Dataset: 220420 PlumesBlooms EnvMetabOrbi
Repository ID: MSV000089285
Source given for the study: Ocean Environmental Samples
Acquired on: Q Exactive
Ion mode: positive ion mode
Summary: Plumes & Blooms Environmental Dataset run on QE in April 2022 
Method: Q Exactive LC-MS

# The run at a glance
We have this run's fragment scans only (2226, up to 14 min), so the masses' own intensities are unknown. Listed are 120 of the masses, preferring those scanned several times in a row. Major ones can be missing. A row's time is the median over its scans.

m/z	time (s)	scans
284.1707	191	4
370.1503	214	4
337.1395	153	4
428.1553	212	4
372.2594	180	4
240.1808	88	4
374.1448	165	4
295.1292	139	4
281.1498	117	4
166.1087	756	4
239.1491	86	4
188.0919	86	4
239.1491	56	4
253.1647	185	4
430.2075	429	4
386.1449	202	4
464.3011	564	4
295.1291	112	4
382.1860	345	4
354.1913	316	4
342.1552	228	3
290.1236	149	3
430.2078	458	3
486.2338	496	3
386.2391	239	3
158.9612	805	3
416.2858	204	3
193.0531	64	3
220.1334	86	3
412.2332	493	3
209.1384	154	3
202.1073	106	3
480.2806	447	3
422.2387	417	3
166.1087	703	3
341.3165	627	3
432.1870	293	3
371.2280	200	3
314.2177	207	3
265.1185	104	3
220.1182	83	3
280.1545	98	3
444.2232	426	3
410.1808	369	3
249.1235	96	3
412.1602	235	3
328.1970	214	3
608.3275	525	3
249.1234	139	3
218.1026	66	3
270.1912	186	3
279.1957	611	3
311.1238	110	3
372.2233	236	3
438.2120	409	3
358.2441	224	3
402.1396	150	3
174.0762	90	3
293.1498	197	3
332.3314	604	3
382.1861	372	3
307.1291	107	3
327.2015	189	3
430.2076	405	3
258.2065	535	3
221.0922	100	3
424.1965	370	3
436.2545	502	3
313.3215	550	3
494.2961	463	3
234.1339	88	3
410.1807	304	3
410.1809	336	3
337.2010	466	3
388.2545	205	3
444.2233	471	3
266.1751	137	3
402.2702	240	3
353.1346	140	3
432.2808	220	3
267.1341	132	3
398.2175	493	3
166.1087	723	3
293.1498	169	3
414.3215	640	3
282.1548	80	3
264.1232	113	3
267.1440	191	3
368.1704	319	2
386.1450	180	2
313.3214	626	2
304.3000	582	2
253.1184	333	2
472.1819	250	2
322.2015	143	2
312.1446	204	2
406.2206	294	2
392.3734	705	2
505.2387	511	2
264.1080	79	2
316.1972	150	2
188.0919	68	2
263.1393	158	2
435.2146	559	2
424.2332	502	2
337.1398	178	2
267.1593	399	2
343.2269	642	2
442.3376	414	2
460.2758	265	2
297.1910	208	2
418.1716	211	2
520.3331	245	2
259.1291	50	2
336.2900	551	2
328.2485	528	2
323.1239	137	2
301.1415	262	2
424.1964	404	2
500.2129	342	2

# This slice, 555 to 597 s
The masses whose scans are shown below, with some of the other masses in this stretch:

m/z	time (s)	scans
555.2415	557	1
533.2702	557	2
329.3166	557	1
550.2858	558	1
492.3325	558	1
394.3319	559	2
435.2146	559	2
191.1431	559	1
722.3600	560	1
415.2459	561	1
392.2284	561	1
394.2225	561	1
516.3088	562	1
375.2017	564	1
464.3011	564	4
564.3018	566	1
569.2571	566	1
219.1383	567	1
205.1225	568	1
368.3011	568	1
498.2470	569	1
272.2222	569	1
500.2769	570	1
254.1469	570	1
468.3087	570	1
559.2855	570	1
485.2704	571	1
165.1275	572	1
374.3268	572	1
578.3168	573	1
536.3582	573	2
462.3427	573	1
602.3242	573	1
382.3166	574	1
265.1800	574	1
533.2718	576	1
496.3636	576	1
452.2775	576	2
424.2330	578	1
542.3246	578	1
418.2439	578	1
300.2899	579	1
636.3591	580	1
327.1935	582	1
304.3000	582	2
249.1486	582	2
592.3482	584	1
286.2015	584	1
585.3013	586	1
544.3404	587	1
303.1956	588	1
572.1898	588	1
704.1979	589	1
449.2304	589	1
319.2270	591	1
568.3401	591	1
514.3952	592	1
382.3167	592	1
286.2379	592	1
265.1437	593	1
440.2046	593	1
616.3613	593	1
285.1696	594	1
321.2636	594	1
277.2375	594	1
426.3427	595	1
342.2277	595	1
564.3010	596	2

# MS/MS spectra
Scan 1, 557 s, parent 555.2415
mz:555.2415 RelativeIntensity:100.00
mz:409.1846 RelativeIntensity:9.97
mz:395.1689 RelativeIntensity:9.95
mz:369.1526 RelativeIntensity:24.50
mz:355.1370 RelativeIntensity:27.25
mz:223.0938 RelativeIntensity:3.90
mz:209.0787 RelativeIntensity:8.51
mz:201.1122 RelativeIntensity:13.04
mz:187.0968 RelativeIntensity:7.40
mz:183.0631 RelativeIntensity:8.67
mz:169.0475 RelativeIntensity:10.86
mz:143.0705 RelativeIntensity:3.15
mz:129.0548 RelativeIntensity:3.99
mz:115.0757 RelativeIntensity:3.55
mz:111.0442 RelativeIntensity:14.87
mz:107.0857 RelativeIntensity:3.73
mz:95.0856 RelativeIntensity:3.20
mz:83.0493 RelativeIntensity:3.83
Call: Ion C25H40NaO12+, likely [M+Na]+ of C25H40O12; structure open. Estimated probability 0.97. Class: Carboxylic acids and derivatives.
Fragment ions:
83.0493 C5H7O+
95.0856 C7H11+
107.0857 C8H11+
111.0442 C6H7O2+
115.0757 C6H11O2+
129.0548 C6H9O3+
143.0705 C7H11O3+
169.0475 C6H10NaO4+
183.0631 C7H12NaO4+
187.0968 C9H15O4+
201.1122 C10H17O4+
209.0787 C9H14NaO4+
223.0938 C10H16NaO4+
355.1370 C15H24NaO8+
369.1526 C16H26NaO8+ (C9H14O4 lost)
395.1689 C18H28NaO8+ (C7H12O4 lost)
409.1846 C19H30NaO8+ (C6H10O4 lost)
555.2415 C25H40NaO12+ (precursor)

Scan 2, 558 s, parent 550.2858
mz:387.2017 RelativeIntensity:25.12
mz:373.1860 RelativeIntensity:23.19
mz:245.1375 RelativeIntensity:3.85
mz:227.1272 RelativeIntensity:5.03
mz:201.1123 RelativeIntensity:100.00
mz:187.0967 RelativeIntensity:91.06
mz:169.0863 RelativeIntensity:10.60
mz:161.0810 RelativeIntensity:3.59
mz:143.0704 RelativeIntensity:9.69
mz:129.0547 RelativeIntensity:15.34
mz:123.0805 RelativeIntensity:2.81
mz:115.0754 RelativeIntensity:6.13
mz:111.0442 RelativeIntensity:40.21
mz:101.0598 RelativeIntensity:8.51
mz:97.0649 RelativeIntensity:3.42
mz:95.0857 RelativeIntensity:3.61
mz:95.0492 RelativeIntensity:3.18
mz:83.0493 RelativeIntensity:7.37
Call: Elutes with scan 1, and together they fit one molecule, C25H40O12, as [M+Na]+ there and [M+NH4]+ here. So this ion is probably C25H44NO12+.
Fragment ions:
83.0493 C5H7O+
101.0598 C5H9O2+
111.0442 C6H7O2+
115.0754 C6H11O2+
129.0547 C6H9O3+
143.0704 C7H11O3+
169.0863 C9H13O3+
187.0967 C9H15O4+
201.1123 C10H17O4+
227.1272 C12H19O4+
373.1860 C18H29O8+ (C7H15NO4 lost)
387.2017 C19H31O8+ (C6H13NO4 lost)

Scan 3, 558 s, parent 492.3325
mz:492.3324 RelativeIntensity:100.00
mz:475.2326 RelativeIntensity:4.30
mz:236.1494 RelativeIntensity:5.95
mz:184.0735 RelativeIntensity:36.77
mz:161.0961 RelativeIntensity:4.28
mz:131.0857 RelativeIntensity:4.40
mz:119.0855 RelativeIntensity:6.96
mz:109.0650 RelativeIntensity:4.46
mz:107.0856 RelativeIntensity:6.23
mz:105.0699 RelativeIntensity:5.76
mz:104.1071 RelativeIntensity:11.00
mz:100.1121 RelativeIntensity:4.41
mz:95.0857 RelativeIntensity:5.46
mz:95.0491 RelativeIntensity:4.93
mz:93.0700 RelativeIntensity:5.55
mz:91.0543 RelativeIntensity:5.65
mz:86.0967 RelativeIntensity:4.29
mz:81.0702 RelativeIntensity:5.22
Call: [M+H]+ of LDGTS 18:5, C28H45NO6 (rule-based lipid annotation).
Fragment ions:
81.0702 C6H9+
91.0543 C7H7+
93.0700 C7H9+
95.0491 C6H7O+
95.0857 C7H11+
100.1121 C6H14N+
105.0699 C8H9+
107.0856 C8H11+
109.0650 C7H9O+
119.0855 C9H11+
131.0857 C10H11+
161.0961 C11H13O+
236.1494 C10H22NO5+
492.3324 C28H46NO6+ (precursor)

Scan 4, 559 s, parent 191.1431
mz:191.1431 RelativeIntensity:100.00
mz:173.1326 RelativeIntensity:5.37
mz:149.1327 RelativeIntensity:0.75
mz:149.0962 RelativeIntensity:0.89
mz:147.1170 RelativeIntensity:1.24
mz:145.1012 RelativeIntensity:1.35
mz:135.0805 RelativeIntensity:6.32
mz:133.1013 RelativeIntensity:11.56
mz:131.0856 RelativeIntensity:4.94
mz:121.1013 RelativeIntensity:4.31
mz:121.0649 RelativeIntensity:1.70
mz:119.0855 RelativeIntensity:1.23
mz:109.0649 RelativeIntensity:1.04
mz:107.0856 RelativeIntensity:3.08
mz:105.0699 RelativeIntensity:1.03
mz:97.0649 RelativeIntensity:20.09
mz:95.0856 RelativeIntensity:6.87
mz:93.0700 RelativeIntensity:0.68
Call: The ion is C13H19O+. Estimated probability 1.00.
Fragment ions:
95.0856 C7H11+ (C6H8O lost)
97.0649 C6H9O+ (C7H10 lost)
105.0699 C8H9+ (C5H10O lost)
107.0856 C8H11+ (C5H8O lost)
109.0649 C7H9O+ (C6H10 lost)
119.0855 C9H11+ (C4H8O lost)
121.0649 C8H9O+ (C5H10 lost)
121.1013 C9H13+ (C4H6O lost)
131.0856 C10H11+ (C3H8O lost)
133.1013 C10H13+ (C3H6O lost)
135.0805 C9H11O+ (C4H8 lost)
145.1012 C11H13+ (C2H6O lost)
147.1170 C11H15+ (C2H4O lost)
149.0962 C10H13O+ (C3H6 lost)
173.1326 C13H17+ (H2O lost)
191.1431 C13H19O+ (precursor)

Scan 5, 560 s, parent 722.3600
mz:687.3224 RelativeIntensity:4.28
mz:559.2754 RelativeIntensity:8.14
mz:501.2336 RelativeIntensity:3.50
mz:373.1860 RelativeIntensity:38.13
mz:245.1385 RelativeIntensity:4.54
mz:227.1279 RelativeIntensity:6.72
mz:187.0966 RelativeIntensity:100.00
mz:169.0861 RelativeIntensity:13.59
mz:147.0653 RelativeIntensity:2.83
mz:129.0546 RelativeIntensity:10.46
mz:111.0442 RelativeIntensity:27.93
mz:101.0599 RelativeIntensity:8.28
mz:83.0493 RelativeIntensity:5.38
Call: Ion C33H56NO16+, likely [M+NH4]+ of C33H52O16; structure open. Estimated probability 0.82. Class: Carboxylic acids and derivatives.
Fragment ions:
83.0493 C5H7O+
101.0599 C5H9O2+
111.0442 C6H7O2+
129.0546 C6H9O3+
169.0861 C9H13O3+
187.0966 C9H15O4+
227.1279 C12H19O4+
245.1385 C12H21O5+
373.1860 C18H29O8+
559.2754 C27H43O12+ (C6H13NO4 lost)
687.3224 C33H51O15+ (H2O + NH3 lost)

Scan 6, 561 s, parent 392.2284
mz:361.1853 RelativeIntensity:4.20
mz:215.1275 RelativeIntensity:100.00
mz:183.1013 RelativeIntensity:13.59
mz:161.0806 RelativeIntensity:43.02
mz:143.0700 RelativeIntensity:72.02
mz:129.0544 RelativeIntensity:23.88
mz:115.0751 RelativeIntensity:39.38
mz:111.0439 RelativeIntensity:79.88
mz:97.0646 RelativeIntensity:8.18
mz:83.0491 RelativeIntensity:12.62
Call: Ion C18H34NO8+, likely [M+NH4]+ of C18H30O8; structure open. Estimated probability 1.00.
Structure candidates for C18H30O8 [M+NH4]+, most likely first:
COC(=O)CCCCC(=O)OCCCCOC(=O)CCCCC(=O)OC: 0.31
none of these: 0.69
Fragment ions:
83.0491 C5H7O+
97.0646 C6H9O+
111.0439 C6H7O2+
115.0751 C6H11O2+
129.0544 C6H9O3+
143.0700 C7H11O3+
161.0806 C7H13O4+
183.1013 C10H15O3+
215.1275 C11H19O4+ (C7H15NO4 lost)
361.1853 C17H29O8+ (CH5N lost)

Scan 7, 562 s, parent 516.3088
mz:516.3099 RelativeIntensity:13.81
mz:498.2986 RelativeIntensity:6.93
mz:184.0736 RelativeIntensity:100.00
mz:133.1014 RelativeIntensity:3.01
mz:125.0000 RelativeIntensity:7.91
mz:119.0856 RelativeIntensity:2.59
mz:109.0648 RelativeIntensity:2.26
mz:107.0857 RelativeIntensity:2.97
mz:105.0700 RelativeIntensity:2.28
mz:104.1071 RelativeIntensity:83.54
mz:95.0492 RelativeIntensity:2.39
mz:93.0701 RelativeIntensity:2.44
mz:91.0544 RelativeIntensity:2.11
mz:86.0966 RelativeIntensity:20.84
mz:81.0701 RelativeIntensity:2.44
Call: lysophosphatidylcholine; LPC 18:4; C26H46NO7P; [M+H]+.
Fragment ions:
86.0966 C5H12N+
104.1071 C5H14NO+
125.0000 C2H6O4P+
184.0736 C5H15NO4P+
498.2986 C26H45NO6P+ (H2O lost)
516.3099 C26H47NO7P+ (precursor)

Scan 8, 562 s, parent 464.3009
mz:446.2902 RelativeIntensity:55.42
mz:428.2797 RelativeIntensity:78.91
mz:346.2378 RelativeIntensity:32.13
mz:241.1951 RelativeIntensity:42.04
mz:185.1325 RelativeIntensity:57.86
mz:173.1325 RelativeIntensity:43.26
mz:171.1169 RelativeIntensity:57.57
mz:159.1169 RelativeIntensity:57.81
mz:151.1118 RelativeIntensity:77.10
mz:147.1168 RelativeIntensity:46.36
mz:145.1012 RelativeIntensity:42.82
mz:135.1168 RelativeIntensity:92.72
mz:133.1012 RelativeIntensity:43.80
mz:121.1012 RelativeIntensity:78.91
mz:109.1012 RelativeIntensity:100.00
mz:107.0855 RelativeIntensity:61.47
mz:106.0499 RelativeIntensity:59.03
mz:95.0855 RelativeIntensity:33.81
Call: The ion is C26H42NO6+. Estimated probability 1.00.
Fragment ions:
95.0855 C7H11+
106.0499 C3H8NO3+
107.0855 C8H11+
109.1012 C8H13+
121.1012 C9H13+
133.1012 C10H13+
135.1168 C10H15+
145.1012 C11H13+
147.1168 C11H15+
151.1118 C10H15O+
159.1169 C12H15+
171.1169 C13H15+
173.1325 C13H17+
185.1325 C14H17+
241.1951 C18H25+
346.2378 C21H32NO3+ (C5H10O3 lost)
428.2797 C26H38NO4+ (2 H2O lost)
446.2902 C26H40NO5+ (H2O lost)

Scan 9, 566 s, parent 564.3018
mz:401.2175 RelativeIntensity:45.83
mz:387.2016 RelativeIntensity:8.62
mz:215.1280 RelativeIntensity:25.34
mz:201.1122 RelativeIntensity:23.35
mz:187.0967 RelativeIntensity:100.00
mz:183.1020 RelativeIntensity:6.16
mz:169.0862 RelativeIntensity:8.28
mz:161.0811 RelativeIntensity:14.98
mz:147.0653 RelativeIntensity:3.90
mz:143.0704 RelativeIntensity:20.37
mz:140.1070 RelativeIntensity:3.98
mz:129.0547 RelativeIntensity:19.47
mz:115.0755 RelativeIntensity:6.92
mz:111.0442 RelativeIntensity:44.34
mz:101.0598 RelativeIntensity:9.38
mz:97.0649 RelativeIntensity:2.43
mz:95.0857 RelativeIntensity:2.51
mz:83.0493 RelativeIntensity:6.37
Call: Ion C26H46NO12+, likely [M+NH4]+ of C26H42O12; structure open. Estimated probability 0.99. Class: Carboxylic acids and derivatives.
Fragment ions:
83.0493 C5H7O+
101.0598 C5H9O2+
111.0442 C6H7O2+
115.0755 C6H11O2+
129.0547 C6H9O3+
143.0704 C7H11O3+
161.0811 C7H13O4+
169.0862 C9H13O3+
183.1020 C10H15O3+
187.0967 C9H15O4+
201.1122 C10H17O4+
215.1280 C11H19O4+
387.2016 C19H31O8+ (C7H15NO4 lost)
401.2175 C20H33O8+ (C6H13NO4 lost)

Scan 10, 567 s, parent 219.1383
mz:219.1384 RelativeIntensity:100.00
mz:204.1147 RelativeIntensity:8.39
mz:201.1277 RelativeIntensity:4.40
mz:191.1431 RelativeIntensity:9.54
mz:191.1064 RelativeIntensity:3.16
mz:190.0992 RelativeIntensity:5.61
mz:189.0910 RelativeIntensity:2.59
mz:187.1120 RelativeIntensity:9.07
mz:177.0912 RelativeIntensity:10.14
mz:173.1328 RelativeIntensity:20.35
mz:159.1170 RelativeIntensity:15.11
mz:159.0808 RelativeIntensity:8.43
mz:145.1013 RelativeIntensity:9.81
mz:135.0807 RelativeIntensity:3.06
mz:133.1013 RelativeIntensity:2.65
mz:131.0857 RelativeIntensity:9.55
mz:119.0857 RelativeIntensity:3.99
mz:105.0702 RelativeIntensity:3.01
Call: The ion is C14H19O2+. Estimated probability 1.00.
Fragment ions:
105.0702 C8H9+ (C6H10O2 lost)
119.0857 C9H11+ (C5H8O2 lost)
131.0857 C10H11+ (C4H8O2 lost)
133.1013 C10H13+ (C4H6O2 lost)
135.0807 C9H11O+ (C5H8O lost)
145.1013 C11H13+ (C3H6O2 lost)
159.0808 C11H11O+ (C3H8O lost)
159.1170 C12H15+ (C2H4O2 lost)
173.1328 C13H17+ (CH2O2 lost)
177.0912 C11H13O2+ (C3H6 lost)
187.1120 C13H15O+ (CH4O lost)
189.0910 C12H13O2+ (C2H6 lost)
190.0992 C12H14O2+•
191.1064 C12H15O2+ (C2H4 lost)
191.1431 C13H19O+ (CO lost)
201.1277 C14H17O+ (H2O lost)
204.1147 C13H16O2+•
219.1384 C14H19O2+ (precursor)

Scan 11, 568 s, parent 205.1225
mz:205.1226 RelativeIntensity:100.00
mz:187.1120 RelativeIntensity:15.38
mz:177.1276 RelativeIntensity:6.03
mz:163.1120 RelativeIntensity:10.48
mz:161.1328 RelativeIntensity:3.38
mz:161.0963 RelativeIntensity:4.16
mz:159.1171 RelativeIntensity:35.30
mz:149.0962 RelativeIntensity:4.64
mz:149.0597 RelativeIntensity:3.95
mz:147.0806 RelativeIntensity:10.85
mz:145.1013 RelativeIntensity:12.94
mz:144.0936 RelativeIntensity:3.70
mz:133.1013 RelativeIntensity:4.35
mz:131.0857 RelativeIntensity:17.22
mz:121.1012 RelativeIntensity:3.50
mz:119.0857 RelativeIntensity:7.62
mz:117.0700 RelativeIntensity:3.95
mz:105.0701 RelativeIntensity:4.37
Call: The ion is C13H17O2+. Estimated probability 1.00.
Fragment ions:
105.0701 C8H9+ (C5H8O2 lost)
117.0700 C9H9+ (C4H8O2 lost)
119.0857 C9H11+ (C4H6O2 lost)
121.1012 C9H13+ (C4H4O2 lost)
131.0857 C10H11+ (C3H6O2 lost)
133.1013 C10H13+ (C3H4O2 lost)
144.0936 C11H12+•
145.1013 C11H13+ (C2H4O2 lost)
147.0806 C10H11O+ (C3H6O lost)
149.0597 C9H9O2+ (C4H8 lost)
149.0962 C10H13O+ (C3H4O lost)
159.1171 C12H15+ (CH2O2 lost)
161.0963 C11H13O+ (C2H4O lost)
161.1328 C12H17+ (CO2 lost)
163.1120 C11H15O+ (C2H2O lost)
177.1276 C12H17O+ (CO lost)
187.1120 C13H15O+ (H2O lost)
205.1226 C13H17O2+ (precursor)

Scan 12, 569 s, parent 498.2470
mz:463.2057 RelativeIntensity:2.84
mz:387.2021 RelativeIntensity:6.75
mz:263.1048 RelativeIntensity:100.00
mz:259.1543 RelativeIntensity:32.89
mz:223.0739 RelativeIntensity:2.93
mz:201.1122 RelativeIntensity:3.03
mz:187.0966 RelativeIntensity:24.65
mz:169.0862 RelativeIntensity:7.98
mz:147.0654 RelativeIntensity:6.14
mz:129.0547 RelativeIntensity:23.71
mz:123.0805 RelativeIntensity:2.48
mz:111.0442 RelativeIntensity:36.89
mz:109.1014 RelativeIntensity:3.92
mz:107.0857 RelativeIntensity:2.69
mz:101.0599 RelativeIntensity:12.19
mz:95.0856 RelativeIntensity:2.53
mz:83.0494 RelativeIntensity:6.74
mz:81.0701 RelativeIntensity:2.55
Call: Fragments with one fitting formula: 169.0862 C9H13O3+, 147.0654 C6H11O4+, 129.0547 C6H9O3+, 111.0442 C6H7O2+, 101.0599 C5H9O2+, 83.0494 C5H7O+. Candidate ion formulas, none certain: C21H41NO10P+, score 0.33; C26H37NNaO7+, score 0.12.

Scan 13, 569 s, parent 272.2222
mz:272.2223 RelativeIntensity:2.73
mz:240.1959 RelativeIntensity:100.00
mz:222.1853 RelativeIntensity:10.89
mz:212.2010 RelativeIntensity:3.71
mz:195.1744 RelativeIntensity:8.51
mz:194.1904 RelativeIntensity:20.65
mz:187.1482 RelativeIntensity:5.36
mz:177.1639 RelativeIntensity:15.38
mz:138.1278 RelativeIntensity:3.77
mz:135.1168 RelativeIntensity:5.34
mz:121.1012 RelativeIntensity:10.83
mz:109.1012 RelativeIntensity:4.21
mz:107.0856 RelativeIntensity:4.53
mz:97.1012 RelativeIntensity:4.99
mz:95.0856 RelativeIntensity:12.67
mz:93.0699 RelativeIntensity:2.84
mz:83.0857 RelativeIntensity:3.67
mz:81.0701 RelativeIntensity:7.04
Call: The ion is C15H30NO3+. Estimated probability 1.00.
Fragment ions:
81.0701 C6H9+ (C9H21NO3 lost)
95.0856 C7H11+ (C8H19NO3 lost)
97.1012 C7H13+ (C8H17NO3 lost)
107.0856 C8H11+
109.1012 C8H13+ (C7H17NO3 lost)
121.1012 C9H13+
135.1168 C10H15+
177.1639 C13H21+
187.1482 C14H19+
194.1904 C13H24N+ (C2H6O3 lost)
195.1744 C13H23O+ (C2H7NO2 lost)
222.1853 C14H24NO+
240.1959 C14H26NO2+ (CH4O lost)
272.2223 C15H30NO3+ (precursor)

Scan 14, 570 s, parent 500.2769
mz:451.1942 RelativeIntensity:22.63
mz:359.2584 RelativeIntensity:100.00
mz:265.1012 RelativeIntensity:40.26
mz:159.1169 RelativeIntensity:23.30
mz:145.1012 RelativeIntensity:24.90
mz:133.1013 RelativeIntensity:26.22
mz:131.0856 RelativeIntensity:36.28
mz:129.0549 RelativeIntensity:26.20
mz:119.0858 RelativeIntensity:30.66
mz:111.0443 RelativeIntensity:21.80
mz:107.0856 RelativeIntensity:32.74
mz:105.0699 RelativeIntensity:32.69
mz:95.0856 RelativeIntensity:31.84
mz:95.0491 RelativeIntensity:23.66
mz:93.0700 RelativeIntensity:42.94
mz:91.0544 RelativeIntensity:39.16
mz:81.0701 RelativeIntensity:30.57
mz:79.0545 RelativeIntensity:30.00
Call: Fragments are those of a lysophosphatidylethanolamine. Mass fits LPE 20:5, C25H42NO7P, as [M+H]+. Double-bond position and branching are not determined.
Fragment ions:
79.0545 C6H7+
81.0701 C6H9+
91.0544 C7H7+
93.0700 C7H9+
95.0491 C6H7O+
95.0856 C7H11+
105.0699 C8H9+
107.0856 C8H11+
111.0443 C6H7O2+
119.0858 C9H11+
129.0549 C6H9O3+
131.0856 C10H11+
133.1013 C10H13+
145.1012 C11H13+
159.1169 C12H15+
265.1012 C21H13+
359.2584 C23H35O3+ (C2H8NO4P lost)

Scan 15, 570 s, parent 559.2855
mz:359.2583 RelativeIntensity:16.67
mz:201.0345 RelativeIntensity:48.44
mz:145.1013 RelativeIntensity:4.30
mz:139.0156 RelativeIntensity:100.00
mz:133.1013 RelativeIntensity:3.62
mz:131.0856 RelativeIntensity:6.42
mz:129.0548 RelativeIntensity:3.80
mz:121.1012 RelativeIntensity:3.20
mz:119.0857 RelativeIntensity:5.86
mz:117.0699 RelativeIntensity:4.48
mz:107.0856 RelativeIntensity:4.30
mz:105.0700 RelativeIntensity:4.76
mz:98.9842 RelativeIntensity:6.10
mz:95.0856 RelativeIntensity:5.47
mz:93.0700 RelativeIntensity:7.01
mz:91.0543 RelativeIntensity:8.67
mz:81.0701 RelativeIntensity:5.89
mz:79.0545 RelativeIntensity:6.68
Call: Tentative composition C28H48O7PS+. Estimated probability 0.85.
Fragment ions:
79.0545 C6H7+
81.0701 C6H9+
91.0543 C7H7+
93.0700 C7H9+
95.0856 C7H11+
98.9842 H4O4P+
105.0700 C8H9+
107.0856 C8H11+
117.0699 C9H9+
119.0857 C9H11+
131.0856 C10H11+
139.0156 C3H8O4P+
145.1013 C11H13+
359.2583 C23H35O3+

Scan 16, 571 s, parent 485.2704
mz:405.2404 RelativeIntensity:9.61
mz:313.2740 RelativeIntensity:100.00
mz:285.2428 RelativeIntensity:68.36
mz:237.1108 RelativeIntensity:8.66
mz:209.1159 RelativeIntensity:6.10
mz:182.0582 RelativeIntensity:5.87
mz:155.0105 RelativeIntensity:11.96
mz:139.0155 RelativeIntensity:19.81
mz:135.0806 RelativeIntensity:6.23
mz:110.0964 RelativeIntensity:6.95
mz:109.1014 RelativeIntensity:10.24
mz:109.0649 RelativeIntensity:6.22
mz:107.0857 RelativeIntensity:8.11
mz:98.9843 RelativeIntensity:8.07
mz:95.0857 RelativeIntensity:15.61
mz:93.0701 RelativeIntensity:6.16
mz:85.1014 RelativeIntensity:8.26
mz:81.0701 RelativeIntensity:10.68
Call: Fragments with one fitting formula: 135.0806 C9H11O+, 110.0964 C7H12N+, 109.1014 C8H13+, 109.0649 C7H9O+, 107.0857 C8H11+, 95.0857 C7H11+, 93.0701 C7H9+, 85.1014 C6H13+, 81.0701 C6H9+.

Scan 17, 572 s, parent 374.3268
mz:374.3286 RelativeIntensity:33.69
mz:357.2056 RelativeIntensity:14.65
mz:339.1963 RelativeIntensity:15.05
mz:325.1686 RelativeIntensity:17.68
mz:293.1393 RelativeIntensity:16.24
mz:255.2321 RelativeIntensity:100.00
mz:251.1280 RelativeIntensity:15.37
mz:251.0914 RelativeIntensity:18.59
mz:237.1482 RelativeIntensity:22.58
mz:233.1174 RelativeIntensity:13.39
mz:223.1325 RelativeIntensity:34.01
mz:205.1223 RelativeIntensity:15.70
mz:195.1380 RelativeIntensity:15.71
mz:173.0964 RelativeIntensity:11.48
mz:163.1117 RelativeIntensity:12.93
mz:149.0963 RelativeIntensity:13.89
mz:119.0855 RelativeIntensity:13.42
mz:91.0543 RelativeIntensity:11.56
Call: Ion C21H44NO4+, likely [M]+ of C21H44NO4; structure open.

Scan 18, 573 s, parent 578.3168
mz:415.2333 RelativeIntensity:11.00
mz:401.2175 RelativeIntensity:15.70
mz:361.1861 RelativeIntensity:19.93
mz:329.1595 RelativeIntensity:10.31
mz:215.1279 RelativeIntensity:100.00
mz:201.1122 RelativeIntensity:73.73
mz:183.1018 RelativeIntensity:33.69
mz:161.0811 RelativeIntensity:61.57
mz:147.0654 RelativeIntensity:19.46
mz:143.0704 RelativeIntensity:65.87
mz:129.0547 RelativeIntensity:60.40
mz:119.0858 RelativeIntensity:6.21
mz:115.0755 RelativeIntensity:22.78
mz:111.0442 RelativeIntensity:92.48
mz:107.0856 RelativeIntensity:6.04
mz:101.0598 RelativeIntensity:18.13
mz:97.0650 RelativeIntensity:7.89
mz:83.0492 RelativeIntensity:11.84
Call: Ion C27H48NO12+, likely [M+NH4]+ of C27H44O12; structure open. Estimated probability 0.97. Class: Carboxylic acids and derivatives.
Structure candidates for C27H44O12 [M+NH4]+, most likely first:
COC(=O)CCCCC(=O)OCCCCOC(=O)CCCCC(=O)OCCCCOC(=O)CCCCC(=O)O (in silico): 0.15
none of these: 0.85
Fragment ions:
83.0492 C5H7O+
97.0650 C6H9O+
101.0598 C5H9O2+
107.0856 C8H11+
111.0442 C6H7O2+
115.0755 C6H11O2+
119.0858 C9H11+
129.0547 C6H9O3+
143.0704 C7H11O3+
147.0654 C6H11O4+
161.0811 C7H13O4+
183.1018 C10H15O3+
201.1122 C10H17O4+
215.1279 C11H19O4+
329.1595 C16H25O7+
361.1861 C17H29O8+
401.2175 C20H33O8+ (C7H15NO4 lost)
415.2333 C21H35O8+ (C6H13NO4 lost)

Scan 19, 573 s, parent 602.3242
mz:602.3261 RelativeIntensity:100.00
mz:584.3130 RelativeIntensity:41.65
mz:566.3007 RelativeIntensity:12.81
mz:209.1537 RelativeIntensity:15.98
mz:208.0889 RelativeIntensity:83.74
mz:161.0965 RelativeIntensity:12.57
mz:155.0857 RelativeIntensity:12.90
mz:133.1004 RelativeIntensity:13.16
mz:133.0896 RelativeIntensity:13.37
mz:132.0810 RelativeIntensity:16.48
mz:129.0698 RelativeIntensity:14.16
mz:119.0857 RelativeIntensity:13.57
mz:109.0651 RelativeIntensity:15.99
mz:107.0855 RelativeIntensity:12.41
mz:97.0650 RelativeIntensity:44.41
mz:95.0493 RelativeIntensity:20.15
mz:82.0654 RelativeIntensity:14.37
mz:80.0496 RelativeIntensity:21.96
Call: Mass differences fit H2O to 584.3130. Fragments with one fitting formula: 155.0857 C12H11+, 132.0810 C9H10N+, 129.0698 C10H9+, 119.0857 C9H11+, 109.0651 C7H9O+, 107.0855 C8H11+, 97.0650 C6H9O+, 95.0493 C6H7O+, 82.0654 C5H8N+, 80.0496 C5H6N+. Candidate ion formulas, none certain: C35H44N3O6+, score 0.09.

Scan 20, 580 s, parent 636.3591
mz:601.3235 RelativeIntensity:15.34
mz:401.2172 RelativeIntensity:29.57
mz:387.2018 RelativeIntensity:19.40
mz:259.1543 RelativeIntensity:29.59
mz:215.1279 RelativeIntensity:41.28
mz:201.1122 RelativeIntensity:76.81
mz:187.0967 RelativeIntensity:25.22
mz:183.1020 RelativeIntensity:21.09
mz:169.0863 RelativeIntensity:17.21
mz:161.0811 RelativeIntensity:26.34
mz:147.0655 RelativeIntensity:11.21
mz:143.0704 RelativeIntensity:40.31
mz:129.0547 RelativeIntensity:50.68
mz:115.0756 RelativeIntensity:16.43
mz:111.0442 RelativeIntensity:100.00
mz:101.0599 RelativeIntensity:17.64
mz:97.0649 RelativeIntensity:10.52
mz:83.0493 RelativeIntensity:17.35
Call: Ion C30H54NO13+, likely [M+NH4]+ of C30H50O13; structure open. Estimated probability 0.99.
Fragment ions:
83.0493 C5H7O+
97.0649 C6H9O+
101.0599 C5H9O2+
111.0442 C6H7O2+
115.0756 C6H11O2+
129.0547 C6H9O3+
143.0704 C7H11O3+
147.0655 C6H11O4+
161.0811 C7H13O4+
169.0863 C9H13O3+
183.1020 C10H15O3+
187.0967 C9H15O4+
201.1122 C10H17O4+
215.1279 C11H19O4+
259.1543 C13H23O5+
387.2018 C19H31O8+
401.2172 C20H33O8+
601.3235 C30H49O12+ (H2O + NH3 lost)

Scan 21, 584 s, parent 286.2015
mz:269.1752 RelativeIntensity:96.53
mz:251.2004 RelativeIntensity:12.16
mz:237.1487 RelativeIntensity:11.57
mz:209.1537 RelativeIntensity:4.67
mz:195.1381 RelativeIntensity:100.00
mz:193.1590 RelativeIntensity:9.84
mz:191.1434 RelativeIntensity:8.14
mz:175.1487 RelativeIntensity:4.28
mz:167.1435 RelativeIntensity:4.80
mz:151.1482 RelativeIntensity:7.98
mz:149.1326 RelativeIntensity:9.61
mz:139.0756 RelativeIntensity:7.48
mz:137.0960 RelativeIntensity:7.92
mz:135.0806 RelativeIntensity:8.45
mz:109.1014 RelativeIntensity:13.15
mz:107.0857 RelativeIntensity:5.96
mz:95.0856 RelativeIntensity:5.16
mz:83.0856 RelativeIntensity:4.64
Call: The ion is C15H28NO4+. Estimated probability 1.00.
Fragment ions:
83.0856 C6H11+
95.0856 C7H11+ (C8H17NO4 lost)
107.0857 C8H11+ (C7H17NO4 lost)
109.1014 C8H13+ (C7H15NO4 lost)
135.0806 C9H11O+
137.0960 C9H13O+ (C6H15NO3 lost)
139.0756 C8H11O2+ (C7H17NO2 lost)
149.1326 C11H17+ (C4H11NO4 lost)
151.1482 C11H19+ (C4H9NO4 lost)
167.1435 C11H19O+ (C4H9NO3 lost)
175.1487 C13H19+
191.1434 C13H19O+
193.1590 C13H21O+ (C2H7NO3 lost)
195.1381 C12H19O2+ (C3H9NO2 lost)
209.1537 C13H21O2+ (C2H7NO2 lost)
237.1487 C14H21O3+
269.1752 C15H25O4+ (NH3 lost)

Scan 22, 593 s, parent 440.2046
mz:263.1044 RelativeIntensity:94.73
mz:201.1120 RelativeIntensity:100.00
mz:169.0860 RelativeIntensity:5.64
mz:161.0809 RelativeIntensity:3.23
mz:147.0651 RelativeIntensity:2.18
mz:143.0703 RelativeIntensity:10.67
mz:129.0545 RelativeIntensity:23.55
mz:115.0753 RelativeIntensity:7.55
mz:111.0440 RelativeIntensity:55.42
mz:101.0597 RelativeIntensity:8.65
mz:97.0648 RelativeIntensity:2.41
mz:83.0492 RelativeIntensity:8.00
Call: Tentative composition C19H35ClNO8+. Estimated probability 0.55.
Fragment ions:
83.0492 C5H7O+
101.0597 C5H9O2+
111.0440 C6H7O2+
115.0753 C6H11O2+
129.0545 C6H9O3+
143.0703 C7H11O3+
169.0860 C9H13O3+
201.1120 C10H17O4+
263.1044 C12H20ClO4+ (C7H15NO4 lost)

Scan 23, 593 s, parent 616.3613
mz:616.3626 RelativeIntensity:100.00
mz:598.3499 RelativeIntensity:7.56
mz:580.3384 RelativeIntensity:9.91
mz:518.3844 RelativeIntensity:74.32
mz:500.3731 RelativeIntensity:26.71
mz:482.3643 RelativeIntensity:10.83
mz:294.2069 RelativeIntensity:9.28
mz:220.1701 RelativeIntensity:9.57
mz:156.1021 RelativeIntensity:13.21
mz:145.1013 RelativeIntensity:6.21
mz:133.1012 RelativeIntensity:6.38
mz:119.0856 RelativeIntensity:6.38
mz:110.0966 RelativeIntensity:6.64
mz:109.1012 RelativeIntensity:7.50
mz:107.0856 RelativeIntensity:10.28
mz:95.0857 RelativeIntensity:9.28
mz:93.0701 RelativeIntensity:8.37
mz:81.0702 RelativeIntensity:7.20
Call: Mass differences fit H2O to 598.3499, H3PO4 to 518.3844. Fragments with one fitting formula: 156.1021 C8H14NO2+, 145.1013 C11H13+, 133.1012 C10H13+, 119.0856 C9H11+, 110.0966 C7H12N+, 109.1012 C8H13+, 107.0856 C8H11+, 95.0857 C7H11+, 93.0701 C7H9+, 81.0702 C6H9+. Candidate ion formulas, none certain: C33H55KNO7+, score 0.29.

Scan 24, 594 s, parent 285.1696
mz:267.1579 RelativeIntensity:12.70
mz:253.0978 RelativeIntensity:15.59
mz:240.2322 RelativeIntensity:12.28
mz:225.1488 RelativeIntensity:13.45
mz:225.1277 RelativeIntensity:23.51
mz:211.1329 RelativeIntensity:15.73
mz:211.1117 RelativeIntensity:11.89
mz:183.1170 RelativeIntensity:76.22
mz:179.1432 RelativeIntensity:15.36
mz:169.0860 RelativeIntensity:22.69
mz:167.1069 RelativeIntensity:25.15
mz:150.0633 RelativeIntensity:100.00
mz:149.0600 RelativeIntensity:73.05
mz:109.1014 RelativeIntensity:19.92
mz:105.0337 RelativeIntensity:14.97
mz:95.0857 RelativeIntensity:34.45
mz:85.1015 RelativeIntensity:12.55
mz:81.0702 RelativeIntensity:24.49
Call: Ion C15H25O5+, likely [M+H]+ of C15H24O5; structure open. Estimated probability 0.77.
Fragment ions:
81.0702 C6H9+
85.1015 C6H13+
95.0857 C7H11+ (C8H14O5 lost)
105.0337 C7H5O+
109.1014 C8H13+ (C7H12O5 lost)
149.0600 C9H9O2+
167.1069 C10H15O2+ (C5H10O3 lost)
169.0860 C9H13O3+ (C6H12O2 lost)
179.1432 C12H19O+ (C3H6O4 lost)
183.1170 C14H15+
211.1329 C12H19O3+ (C3H6O2 lost)
225.1488 C13H21O3+ (C2H4O2 lost)

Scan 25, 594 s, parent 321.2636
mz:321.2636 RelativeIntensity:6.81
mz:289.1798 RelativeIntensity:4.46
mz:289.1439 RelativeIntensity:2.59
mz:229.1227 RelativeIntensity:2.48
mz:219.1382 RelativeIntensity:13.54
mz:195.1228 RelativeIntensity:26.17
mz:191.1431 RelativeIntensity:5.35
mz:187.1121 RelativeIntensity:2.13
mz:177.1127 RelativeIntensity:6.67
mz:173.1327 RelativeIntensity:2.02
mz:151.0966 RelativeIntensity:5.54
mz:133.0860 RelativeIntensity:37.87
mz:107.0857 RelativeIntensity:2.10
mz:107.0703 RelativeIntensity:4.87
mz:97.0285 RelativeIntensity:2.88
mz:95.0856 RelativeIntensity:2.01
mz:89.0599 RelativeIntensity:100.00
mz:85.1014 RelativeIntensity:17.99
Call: Tentatively 2-[2-[2-(2-nonoxyethoxy)ethoxy]ethoxy]ethanol, CCCCCCCCCOCCOCCOCCOCCO or a related isomer (C17H36O5, [M+H]+). Estimated probability 0.50. Class: Organooxygen compounds.
Structure candidates for C17H36O5 [M+H]+, most likely first:
2-[2-[2-(2-nonoxyethoxy)ethoxy]ethoxy]ethanol, CCCCCCCCCOCCOCCOCCOCCO: 0.20
none of these: 0.80
Fragment ions:
85.1014 C6H13+
107.0703 C4H11O3+
151.0966 C6H15O4+ (C11H22O lost)
195.1228 C8H19O5+ (C9H18 lost)
321.2636 C17H37O5+ (precursor)

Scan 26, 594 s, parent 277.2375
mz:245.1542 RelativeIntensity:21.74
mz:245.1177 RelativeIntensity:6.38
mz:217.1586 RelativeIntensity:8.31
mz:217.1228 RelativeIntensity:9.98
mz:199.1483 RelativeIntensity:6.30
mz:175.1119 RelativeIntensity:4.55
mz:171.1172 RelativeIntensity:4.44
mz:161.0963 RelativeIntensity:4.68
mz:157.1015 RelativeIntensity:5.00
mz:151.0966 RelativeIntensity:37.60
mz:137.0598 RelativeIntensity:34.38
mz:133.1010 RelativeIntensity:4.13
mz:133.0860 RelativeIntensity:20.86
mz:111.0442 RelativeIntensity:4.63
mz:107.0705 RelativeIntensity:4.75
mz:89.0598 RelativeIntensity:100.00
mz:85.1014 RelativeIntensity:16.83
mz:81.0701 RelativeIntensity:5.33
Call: Tentatively 2-[2-(2-nonoxyethoxy)ethoxy]ethanol, CCCCCCCCCOCCOCCOCCO or a related isomer (C15H32O4, [M+H]+). Estimated probability 0.51.
Structure candidates for C15H32O4 [M+H]+, most likely first:
2-[2-(2-nonoxyethoxy)ethoxy]ethanol, CCCCCCCCCOCCOCCOCCO: 0.25
none of these: 0.75
Fragment ions:
81.0701 C6H9+
85.1014 C6H13+ (C9H20O4 lost)
107.0705 C4H11O3+ (C11H22O lost)
133.1010 C10H13+
151.0966 C6H15O4+ (C9H18 lost)

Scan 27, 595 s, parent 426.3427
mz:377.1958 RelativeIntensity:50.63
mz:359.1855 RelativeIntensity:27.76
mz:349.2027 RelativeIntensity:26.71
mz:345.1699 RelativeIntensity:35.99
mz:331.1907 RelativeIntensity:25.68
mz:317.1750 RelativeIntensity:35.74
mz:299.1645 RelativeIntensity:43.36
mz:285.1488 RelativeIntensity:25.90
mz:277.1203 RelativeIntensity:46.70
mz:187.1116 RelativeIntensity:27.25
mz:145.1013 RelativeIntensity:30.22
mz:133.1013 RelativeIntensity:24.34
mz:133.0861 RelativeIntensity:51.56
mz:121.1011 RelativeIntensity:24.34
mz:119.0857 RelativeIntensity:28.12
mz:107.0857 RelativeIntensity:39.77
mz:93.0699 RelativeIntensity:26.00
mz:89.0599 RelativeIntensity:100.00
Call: Tentatively CCCCCCCCCOCCOCCOCCOCCOCCOCCO or a related isomer (C21H44O7, [M+NH4]+). Estimated probability 0.50. Class: Organooxygen compounds.
Structure candidates for C21H44O7 [M+NH4]+, most likely first:
CCCCCCCCCOCCOCCOCCOCCOCCOCCO: 0.22
none of these: 0.78
Fragment ions:
89.0599 C4H9O2+
93.0699 C7H9+
107.0857 C8H11+
119.0857 C9H11+
121.1011 C9H13+
133.0861 C6H13O3+
133.1013 C10H13+
145.1013 C11H13+
187.1116 C13H15O+

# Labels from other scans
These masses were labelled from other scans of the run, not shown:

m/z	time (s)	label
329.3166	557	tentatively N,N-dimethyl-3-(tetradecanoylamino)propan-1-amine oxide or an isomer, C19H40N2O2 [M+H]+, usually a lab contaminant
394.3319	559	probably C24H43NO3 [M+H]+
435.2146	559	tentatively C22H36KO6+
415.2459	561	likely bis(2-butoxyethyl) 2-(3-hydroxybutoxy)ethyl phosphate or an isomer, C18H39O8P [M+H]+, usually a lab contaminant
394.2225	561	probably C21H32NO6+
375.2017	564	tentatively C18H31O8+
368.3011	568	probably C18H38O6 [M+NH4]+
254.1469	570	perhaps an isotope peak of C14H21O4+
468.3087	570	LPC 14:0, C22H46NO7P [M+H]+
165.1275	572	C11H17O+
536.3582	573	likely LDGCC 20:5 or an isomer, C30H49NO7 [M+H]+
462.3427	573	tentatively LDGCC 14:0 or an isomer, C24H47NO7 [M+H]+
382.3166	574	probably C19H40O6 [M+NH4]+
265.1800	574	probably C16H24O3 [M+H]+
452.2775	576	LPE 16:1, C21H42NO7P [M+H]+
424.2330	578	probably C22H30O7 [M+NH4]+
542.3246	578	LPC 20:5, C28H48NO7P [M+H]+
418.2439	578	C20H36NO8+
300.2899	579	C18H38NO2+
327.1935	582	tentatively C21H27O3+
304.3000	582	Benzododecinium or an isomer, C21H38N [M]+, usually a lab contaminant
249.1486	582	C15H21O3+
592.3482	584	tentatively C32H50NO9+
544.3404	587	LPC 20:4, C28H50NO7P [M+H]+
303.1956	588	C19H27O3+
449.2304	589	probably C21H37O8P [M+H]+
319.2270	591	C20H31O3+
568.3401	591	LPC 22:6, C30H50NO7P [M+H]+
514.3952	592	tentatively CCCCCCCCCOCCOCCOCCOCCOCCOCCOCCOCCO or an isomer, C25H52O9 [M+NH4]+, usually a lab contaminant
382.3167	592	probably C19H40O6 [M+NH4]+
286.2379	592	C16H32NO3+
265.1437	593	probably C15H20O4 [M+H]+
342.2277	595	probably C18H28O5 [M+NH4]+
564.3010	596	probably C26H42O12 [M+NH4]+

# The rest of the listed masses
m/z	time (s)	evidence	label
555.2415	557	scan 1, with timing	probably [M+Na]+ of the molecule that gives 550.2858 (C25H40O12)
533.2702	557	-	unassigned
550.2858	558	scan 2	probably C25H40O12 [M+NH4]+
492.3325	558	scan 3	LDGTS 18:5, C28H45NO6 [M+H]+
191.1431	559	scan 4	C13H19O+
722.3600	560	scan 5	probably C33H52O16 [M+NH4]+
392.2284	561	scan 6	probably C18H30O8 [M+NH4]+
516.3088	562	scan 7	LPC 18:4, C26H46NO7P [M+H]+
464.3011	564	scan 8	C26H42NO6+
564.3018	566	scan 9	probably C26H42O12 [M+NH4]+
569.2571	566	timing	probably [M+Na]+ of the molecule that gives 564.3018 (C26H42O12)
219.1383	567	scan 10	C14H19O2+
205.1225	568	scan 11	C13H17O2+
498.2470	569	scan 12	unassigned
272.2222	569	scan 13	C15H30NO3+
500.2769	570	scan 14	LPE 20:5, C25H42NO7P [M+H]+
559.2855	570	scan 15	tentatively C28H48O7PS+
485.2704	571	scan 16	unassigned
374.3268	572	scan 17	probably C21H44NO4 [M]+
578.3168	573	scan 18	probably C27H44O12 [M+NH4]+
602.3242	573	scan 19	unassigned
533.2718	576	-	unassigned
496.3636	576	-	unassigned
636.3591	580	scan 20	probably C30H50O13 [M+NH4]+
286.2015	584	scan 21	C15H28NO4+
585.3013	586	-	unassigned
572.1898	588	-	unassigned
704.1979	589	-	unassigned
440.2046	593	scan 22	tentatively C19H35ClNO8+
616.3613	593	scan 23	unassigned
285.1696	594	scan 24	probably C15H24O5 [M+H]+
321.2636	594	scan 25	tentatively 2-[2-[2-(2-nonoxyethoxy)ethoxy]ethoxy]ethanol or an isomer, C17H36O5 [M+H]+, usually a lab contaminant
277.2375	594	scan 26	tentatively 2-[2-(2-nonoxyethoxy)ethoxy]ethanol or an isomer, C15H32O4 [M+H]+, usually a lab contaminant
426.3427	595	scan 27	tentatively CCCCCCCCCOCCOCCOCCOCCOCCOCCO or an isomer, C21H44O7 [M+NH4]+, usually a lab contaminant

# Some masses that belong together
- At 558 s, 2 masses probably come from one molecule, C25H40O12: 550.2858 [M+NH4]+ and 555.2415 [M+Na]+.
- At 566 s, 2 masses probably come from one molecule, C26H42O12: 564.3018 [M+NH4]+ and 569.2571 [M+Na]+.